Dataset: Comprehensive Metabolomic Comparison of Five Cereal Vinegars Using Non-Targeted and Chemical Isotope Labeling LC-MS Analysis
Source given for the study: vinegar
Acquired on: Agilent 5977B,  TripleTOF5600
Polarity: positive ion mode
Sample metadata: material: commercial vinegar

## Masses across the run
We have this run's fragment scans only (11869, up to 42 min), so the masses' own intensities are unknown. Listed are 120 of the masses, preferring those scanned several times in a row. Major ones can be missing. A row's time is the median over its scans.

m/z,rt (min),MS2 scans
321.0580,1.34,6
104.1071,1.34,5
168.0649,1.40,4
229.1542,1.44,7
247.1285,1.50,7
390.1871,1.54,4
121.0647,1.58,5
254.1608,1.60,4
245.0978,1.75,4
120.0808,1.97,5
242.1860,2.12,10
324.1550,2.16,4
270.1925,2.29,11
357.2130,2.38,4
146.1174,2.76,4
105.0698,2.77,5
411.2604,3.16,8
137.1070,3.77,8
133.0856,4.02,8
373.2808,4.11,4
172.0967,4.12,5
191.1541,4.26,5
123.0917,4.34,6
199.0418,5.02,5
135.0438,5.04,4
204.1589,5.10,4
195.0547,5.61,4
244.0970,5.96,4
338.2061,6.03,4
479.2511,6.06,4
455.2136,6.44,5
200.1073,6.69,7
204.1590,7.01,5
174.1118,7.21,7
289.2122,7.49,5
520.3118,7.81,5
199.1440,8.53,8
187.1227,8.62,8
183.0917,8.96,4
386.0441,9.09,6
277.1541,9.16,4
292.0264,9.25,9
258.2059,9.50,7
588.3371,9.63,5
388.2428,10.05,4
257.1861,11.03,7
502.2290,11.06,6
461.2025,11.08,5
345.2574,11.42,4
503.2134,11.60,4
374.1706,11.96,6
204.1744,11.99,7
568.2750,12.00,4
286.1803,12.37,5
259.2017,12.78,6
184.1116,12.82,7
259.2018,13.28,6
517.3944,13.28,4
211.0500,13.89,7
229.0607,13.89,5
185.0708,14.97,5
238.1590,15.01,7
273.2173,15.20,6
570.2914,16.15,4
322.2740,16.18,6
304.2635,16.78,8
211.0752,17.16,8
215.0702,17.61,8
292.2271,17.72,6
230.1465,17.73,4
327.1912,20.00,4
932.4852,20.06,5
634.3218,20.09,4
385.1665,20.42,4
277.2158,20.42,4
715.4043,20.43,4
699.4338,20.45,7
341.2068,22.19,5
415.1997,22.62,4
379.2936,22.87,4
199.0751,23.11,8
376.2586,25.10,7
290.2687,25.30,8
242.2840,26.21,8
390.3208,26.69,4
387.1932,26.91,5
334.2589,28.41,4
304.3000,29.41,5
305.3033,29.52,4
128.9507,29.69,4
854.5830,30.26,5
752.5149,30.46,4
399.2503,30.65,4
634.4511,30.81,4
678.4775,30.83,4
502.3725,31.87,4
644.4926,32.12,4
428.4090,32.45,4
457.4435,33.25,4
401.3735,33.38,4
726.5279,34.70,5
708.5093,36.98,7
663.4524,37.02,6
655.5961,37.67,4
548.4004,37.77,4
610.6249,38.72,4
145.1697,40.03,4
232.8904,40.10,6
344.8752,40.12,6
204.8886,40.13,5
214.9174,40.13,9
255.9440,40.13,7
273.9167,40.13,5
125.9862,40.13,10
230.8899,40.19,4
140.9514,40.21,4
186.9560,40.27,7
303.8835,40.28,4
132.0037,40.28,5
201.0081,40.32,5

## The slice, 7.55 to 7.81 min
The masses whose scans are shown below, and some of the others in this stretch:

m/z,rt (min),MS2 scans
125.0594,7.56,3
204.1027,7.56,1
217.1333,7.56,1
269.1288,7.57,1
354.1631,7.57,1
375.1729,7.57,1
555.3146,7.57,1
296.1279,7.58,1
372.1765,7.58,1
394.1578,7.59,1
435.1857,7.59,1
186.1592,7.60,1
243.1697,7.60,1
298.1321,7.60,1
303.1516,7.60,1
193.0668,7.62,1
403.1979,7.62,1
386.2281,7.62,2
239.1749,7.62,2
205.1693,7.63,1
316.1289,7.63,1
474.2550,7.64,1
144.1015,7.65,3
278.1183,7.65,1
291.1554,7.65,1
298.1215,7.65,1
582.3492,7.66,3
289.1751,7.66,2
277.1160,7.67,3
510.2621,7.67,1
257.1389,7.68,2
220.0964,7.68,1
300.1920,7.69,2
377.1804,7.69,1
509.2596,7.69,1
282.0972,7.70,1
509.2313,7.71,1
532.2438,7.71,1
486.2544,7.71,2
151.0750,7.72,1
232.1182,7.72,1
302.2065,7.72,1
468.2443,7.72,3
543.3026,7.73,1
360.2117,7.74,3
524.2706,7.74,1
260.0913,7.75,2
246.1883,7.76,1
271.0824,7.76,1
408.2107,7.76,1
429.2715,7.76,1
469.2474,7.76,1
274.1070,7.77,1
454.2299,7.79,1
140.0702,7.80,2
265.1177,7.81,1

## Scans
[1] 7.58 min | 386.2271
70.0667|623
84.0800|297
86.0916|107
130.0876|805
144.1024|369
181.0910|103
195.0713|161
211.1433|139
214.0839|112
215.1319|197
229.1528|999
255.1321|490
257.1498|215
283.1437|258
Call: By mass alone: 130.0876 C6H12NO2+, 84.0800 C5H10N+.

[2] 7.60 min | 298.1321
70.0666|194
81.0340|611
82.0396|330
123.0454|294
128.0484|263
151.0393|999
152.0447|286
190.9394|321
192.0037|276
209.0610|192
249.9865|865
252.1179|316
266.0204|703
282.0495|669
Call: By mass alone: 123.0454 C7H7O2+.

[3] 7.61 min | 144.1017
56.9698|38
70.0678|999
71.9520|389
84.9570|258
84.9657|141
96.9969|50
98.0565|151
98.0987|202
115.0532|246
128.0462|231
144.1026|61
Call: Ion formula probably C7H14NO2+. Another ion of the same compound would help confirm this. Much of the strong signal is not assigned to this ion.

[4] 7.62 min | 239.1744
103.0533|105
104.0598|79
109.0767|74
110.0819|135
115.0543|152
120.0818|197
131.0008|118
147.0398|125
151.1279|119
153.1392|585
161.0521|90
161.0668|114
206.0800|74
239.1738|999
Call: By mass alone: 153.1392 C9H17N2+, 109.0767 C6H9N2+. Formula candidates: C13H23N2O2+ 0.21.

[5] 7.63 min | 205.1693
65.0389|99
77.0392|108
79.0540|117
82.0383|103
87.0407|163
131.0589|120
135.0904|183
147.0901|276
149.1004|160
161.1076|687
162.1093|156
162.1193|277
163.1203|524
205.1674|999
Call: By mass alone: 79.0540 C6H7+, 77.0392 C6H5+, 65.0389 C5H5+.

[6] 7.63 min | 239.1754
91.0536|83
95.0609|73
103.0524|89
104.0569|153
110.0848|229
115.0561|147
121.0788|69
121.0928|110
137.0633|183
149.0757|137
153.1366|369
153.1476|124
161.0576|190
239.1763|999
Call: By mass alone: 95.0609 C5H7N2+.

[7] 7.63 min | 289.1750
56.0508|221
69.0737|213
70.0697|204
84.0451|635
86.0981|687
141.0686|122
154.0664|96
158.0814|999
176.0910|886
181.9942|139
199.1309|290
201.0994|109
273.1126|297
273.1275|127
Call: By mass alone: 84.0451 C4H6NO+.

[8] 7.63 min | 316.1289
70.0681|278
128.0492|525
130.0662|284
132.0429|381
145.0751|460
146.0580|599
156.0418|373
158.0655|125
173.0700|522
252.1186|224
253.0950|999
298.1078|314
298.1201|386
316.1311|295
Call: Precursor loses H2O to 298.1201. C16H18N3O4+; most likely C16H17N3O4 as [M+H]+. No structure assigned.

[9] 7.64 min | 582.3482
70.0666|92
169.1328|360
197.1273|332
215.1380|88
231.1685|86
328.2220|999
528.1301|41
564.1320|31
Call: Assigned ions: 328.2220 C16H30N3O4+, 169.1328 C9H17N2O+. C28H48N5O8+; most likely C28H47N5O8 as [M+H]+. No structure assigned.

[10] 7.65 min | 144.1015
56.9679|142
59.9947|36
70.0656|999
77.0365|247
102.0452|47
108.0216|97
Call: The ion is C7H14NO2+.

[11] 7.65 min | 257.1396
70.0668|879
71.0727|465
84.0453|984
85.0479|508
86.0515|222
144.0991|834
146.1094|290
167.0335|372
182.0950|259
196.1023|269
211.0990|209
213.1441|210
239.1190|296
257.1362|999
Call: Precursor loses C2H6O to 211.0990. Ion formula probably C12H19N2O4+. What was isolated is the M+2 isotope of that ion.

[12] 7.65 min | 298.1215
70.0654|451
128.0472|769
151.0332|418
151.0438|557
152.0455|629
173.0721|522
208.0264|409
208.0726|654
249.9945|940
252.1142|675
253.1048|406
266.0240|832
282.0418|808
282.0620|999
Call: By mass alone: 70.0654 C4H8N+.

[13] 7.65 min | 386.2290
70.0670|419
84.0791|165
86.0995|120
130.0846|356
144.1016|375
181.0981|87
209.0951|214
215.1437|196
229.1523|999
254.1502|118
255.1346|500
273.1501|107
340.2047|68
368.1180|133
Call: The ion is C18H32N3O6+. A better scan would help confirm this.

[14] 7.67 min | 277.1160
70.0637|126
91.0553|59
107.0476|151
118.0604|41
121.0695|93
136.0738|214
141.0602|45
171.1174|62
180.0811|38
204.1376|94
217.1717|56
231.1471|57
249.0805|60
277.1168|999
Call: The ion is C12H18N2NaO4+. Another ion of the same compound would help confirm this.

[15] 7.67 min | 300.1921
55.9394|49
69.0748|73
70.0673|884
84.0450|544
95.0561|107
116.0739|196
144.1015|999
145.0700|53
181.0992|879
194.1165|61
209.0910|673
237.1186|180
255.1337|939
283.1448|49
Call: Precursor loses C2H7N to 255.1337. By mass alone: 84.0450 C4H6NO+.

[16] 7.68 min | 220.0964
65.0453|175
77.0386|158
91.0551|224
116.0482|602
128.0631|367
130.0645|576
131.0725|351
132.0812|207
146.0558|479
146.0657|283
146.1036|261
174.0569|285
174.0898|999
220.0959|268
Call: Precursor loses C5H7NO3 to 91.0551. The ion is C12H14NO3+.

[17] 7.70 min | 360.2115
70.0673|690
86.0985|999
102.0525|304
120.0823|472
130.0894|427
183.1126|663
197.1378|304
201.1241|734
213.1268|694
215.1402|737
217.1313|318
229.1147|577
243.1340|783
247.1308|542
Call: Peaks explained: 243.1340 C11H19N2O4+, 215.1402 C10H19N2O3+. The ion is C16H30N3O6+.

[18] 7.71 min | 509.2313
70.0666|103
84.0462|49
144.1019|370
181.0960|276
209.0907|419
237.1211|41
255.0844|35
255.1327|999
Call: Formula candidates: C21H37N2O12+ 0.10.

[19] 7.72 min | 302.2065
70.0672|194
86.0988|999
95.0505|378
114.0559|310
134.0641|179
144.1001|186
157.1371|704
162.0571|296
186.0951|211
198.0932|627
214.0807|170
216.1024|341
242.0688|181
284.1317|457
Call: By mass alone: 114.0559 C5H8NO2+.

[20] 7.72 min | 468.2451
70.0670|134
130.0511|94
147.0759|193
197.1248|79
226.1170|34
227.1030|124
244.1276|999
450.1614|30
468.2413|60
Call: C21H34N5O7+; most likely C21H33N5O7 as [M+H]+. No structure assigned.
Chance of each structure for C21H33N5O7 [M+H]+:
  CCC(C)C(NC(=O)C1CCC(=O)N1)C(=O)N1CCCC1C(=O)NC(CCC(N)=O)C(=O)O (in silico), p=13%
  CC(C)CC(NC(=O)C1CCC(=O)N1)C(=O)N1CCCC1C(=O)NC(CCC(N)=O)C(=O)O (in silico), p=5%
  not listed, p=82%

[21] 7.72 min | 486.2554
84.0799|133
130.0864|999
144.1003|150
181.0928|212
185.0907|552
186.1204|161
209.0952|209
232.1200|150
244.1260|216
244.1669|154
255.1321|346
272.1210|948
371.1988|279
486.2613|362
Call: Ion formula probably C21H36N5O8+. Another ion of the same compound would help confirm this.

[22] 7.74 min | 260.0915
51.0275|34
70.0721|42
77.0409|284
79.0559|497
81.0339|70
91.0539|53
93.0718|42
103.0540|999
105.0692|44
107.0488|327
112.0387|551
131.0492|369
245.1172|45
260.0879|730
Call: Precursor loses C5H7NO3 to 131.0492. By mass alone: 103.0540 C8H7+, 91.0539 C7H7+.

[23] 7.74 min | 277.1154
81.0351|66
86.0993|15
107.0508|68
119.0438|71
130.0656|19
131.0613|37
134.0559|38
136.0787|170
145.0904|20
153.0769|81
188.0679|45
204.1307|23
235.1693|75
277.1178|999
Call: The ion is C12H18N2NaO4+. Another ion of the same compound would help confirm this.

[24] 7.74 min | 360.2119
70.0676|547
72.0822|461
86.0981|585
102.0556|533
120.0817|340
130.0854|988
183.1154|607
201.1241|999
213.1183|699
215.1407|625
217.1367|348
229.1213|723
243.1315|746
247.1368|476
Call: The ion is C16H30N3O6+. A better scan would help confirm this.

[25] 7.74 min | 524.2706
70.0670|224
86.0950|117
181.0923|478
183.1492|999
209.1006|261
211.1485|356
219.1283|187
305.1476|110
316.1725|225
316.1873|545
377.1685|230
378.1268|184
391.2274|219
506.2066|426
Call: Assigned ions: 316.1873 C14H26N3O5+, 183.1492 C10H19N2O+. Ion formula probably C24H38N5O8+.

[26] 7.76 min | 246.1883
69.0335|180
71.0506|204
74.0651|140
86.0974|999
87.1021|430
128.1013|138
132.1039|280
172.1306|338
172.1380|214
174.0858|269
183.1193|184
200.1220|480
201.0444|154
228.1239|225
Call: By mass alone: 86.0974 C5H12N+.

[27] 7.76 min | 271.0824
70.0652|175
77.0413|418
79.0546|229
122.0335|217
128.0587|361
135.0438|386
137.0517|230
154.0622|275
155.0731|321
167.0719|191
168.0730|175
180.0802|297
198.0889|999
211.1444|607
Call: By mass alone: 79.0546 C6H7+, 70.0652 C4H8N+.

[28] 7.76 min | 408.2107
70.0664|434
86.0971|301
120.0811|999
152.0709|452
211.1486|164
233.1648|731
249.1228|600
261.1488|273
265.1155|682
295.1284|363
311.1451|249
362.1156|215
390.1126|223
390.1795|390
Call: By mass alone: 120.0811 C8H10N+, 86.0971 C5H12N+, 70.0664 C4H8N+.

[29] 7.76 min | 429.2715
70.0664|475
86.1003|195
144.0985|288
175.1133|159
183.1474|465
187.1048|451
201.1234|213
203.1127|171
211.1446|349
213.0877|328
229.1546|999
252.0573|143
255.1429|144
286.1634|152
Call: By mass alone: 70.0664 C4H8N+.

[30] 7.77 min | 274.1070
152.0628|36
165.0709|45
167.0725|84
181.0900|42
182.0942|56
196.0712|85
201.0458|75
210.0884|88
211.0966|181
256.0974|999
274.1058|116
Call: C15H16NO4+; most likely C15H15NO4 as [M+H]+. No structure assigned.

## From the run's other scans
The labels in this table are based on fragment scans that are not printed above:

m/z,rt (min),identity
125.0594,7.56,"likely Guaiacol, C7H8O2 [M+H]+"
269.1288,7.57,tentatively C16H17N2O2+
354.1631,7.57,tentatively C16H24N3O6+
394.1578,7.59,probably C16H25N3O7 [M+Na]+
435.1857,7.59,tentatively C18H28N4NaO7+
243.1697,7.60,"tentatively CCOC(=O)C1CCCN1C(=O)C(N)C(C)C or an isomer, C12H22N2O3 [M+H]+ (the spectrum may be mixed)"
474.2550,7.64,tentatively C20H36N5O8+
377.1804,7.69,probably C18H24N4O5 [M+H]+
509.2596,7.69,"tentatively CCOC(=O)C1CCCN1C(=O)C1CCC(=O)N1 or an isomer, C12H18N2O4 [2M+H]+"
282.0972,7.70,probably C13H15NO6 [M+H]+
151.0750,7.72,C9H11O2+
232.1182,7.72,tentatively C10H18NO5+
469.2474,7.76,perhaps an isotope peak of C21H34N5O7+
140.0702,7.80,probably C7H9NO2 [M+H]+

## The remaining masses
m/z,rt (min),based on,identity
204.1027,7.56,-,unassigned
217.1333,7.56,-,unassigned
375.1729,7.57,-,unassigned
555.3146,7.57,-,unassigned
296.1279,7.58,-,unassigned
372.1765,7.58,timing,probably [M+H]+ of the molecule that gives 394.1578 (C16H25N3O7)
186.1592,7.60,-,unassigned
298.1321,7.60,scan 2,unassigned
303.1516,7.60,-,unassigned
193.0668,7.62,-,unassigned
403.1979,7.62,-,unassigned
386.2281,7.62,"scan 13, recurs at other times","probably C18H32N3O6+ (perhaps background, or a peak's tail)"
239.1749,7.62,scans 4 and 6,unassigned
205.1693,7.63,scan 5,unassigned
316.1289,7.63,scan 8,probably C16H17N3O4 [M+H]+
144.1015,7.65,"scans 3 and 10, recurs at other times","tentatively C7H14NO2+ (the spectrum may be mixed) (perhaps background, or a peak's tail)"
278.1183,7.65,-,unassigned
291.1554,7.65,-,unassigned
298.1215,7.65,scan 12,unassigned
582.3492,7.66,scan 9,probably C28H47N5O8 [M+H]+
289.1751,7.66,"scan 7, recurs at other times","unassigned (perhaps background, or a peak's tail)"
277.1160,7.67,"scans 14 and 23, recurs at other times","probably C12H18N2NaO4+ (perhaps background, or a peak's tail)"
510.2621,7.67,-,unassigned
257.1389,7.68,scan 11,perhaps an isotope peak of C12H19N2O4+
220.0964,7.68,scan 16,probably C12H14NO3+
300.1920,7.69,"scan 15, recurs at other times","unassigned (perhaps background, or a peak's tail)"
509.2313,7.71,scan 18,unassigned
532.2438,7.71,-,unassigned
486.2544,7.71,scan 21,tentatively C21H36N5O8+
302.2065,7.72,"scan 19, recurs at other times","unassigned (perhaps background, or a peak's tail)"
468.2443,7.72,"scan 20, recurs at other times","probably C21H33N5O7 [M+H]+ (perhaps background, or a peak's tail)"
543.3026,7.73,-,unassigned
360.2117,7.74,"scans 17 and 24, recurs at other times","C16H30N3O6+ (perhaps background, or a peak's tail)"
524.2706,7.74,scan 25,tentatively C24H38N5O8+
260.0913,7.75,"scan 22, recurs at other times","unassigned (perhaps background, or a peak's tail)"
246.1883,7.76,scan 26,unassigned
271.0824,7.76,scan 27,unassigned
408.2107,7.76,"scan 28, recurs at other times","unassigned (perhaps background, or a peak's tail)"
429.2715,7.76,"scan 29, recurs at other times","unassigned (perhaps background, or a peak's tail)"
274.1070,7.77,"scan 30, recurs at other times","probably C15H15NO4 [M+H]+ (perhaps background, or a peak's tail)"
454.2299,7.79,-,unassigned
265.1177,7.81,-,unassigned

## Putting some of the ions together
- At 7.59 min, 2 masses probably come from one molecule, C16H25N3O7: 394.1578 [M+Na]+ and 372.1765 [M+H]+.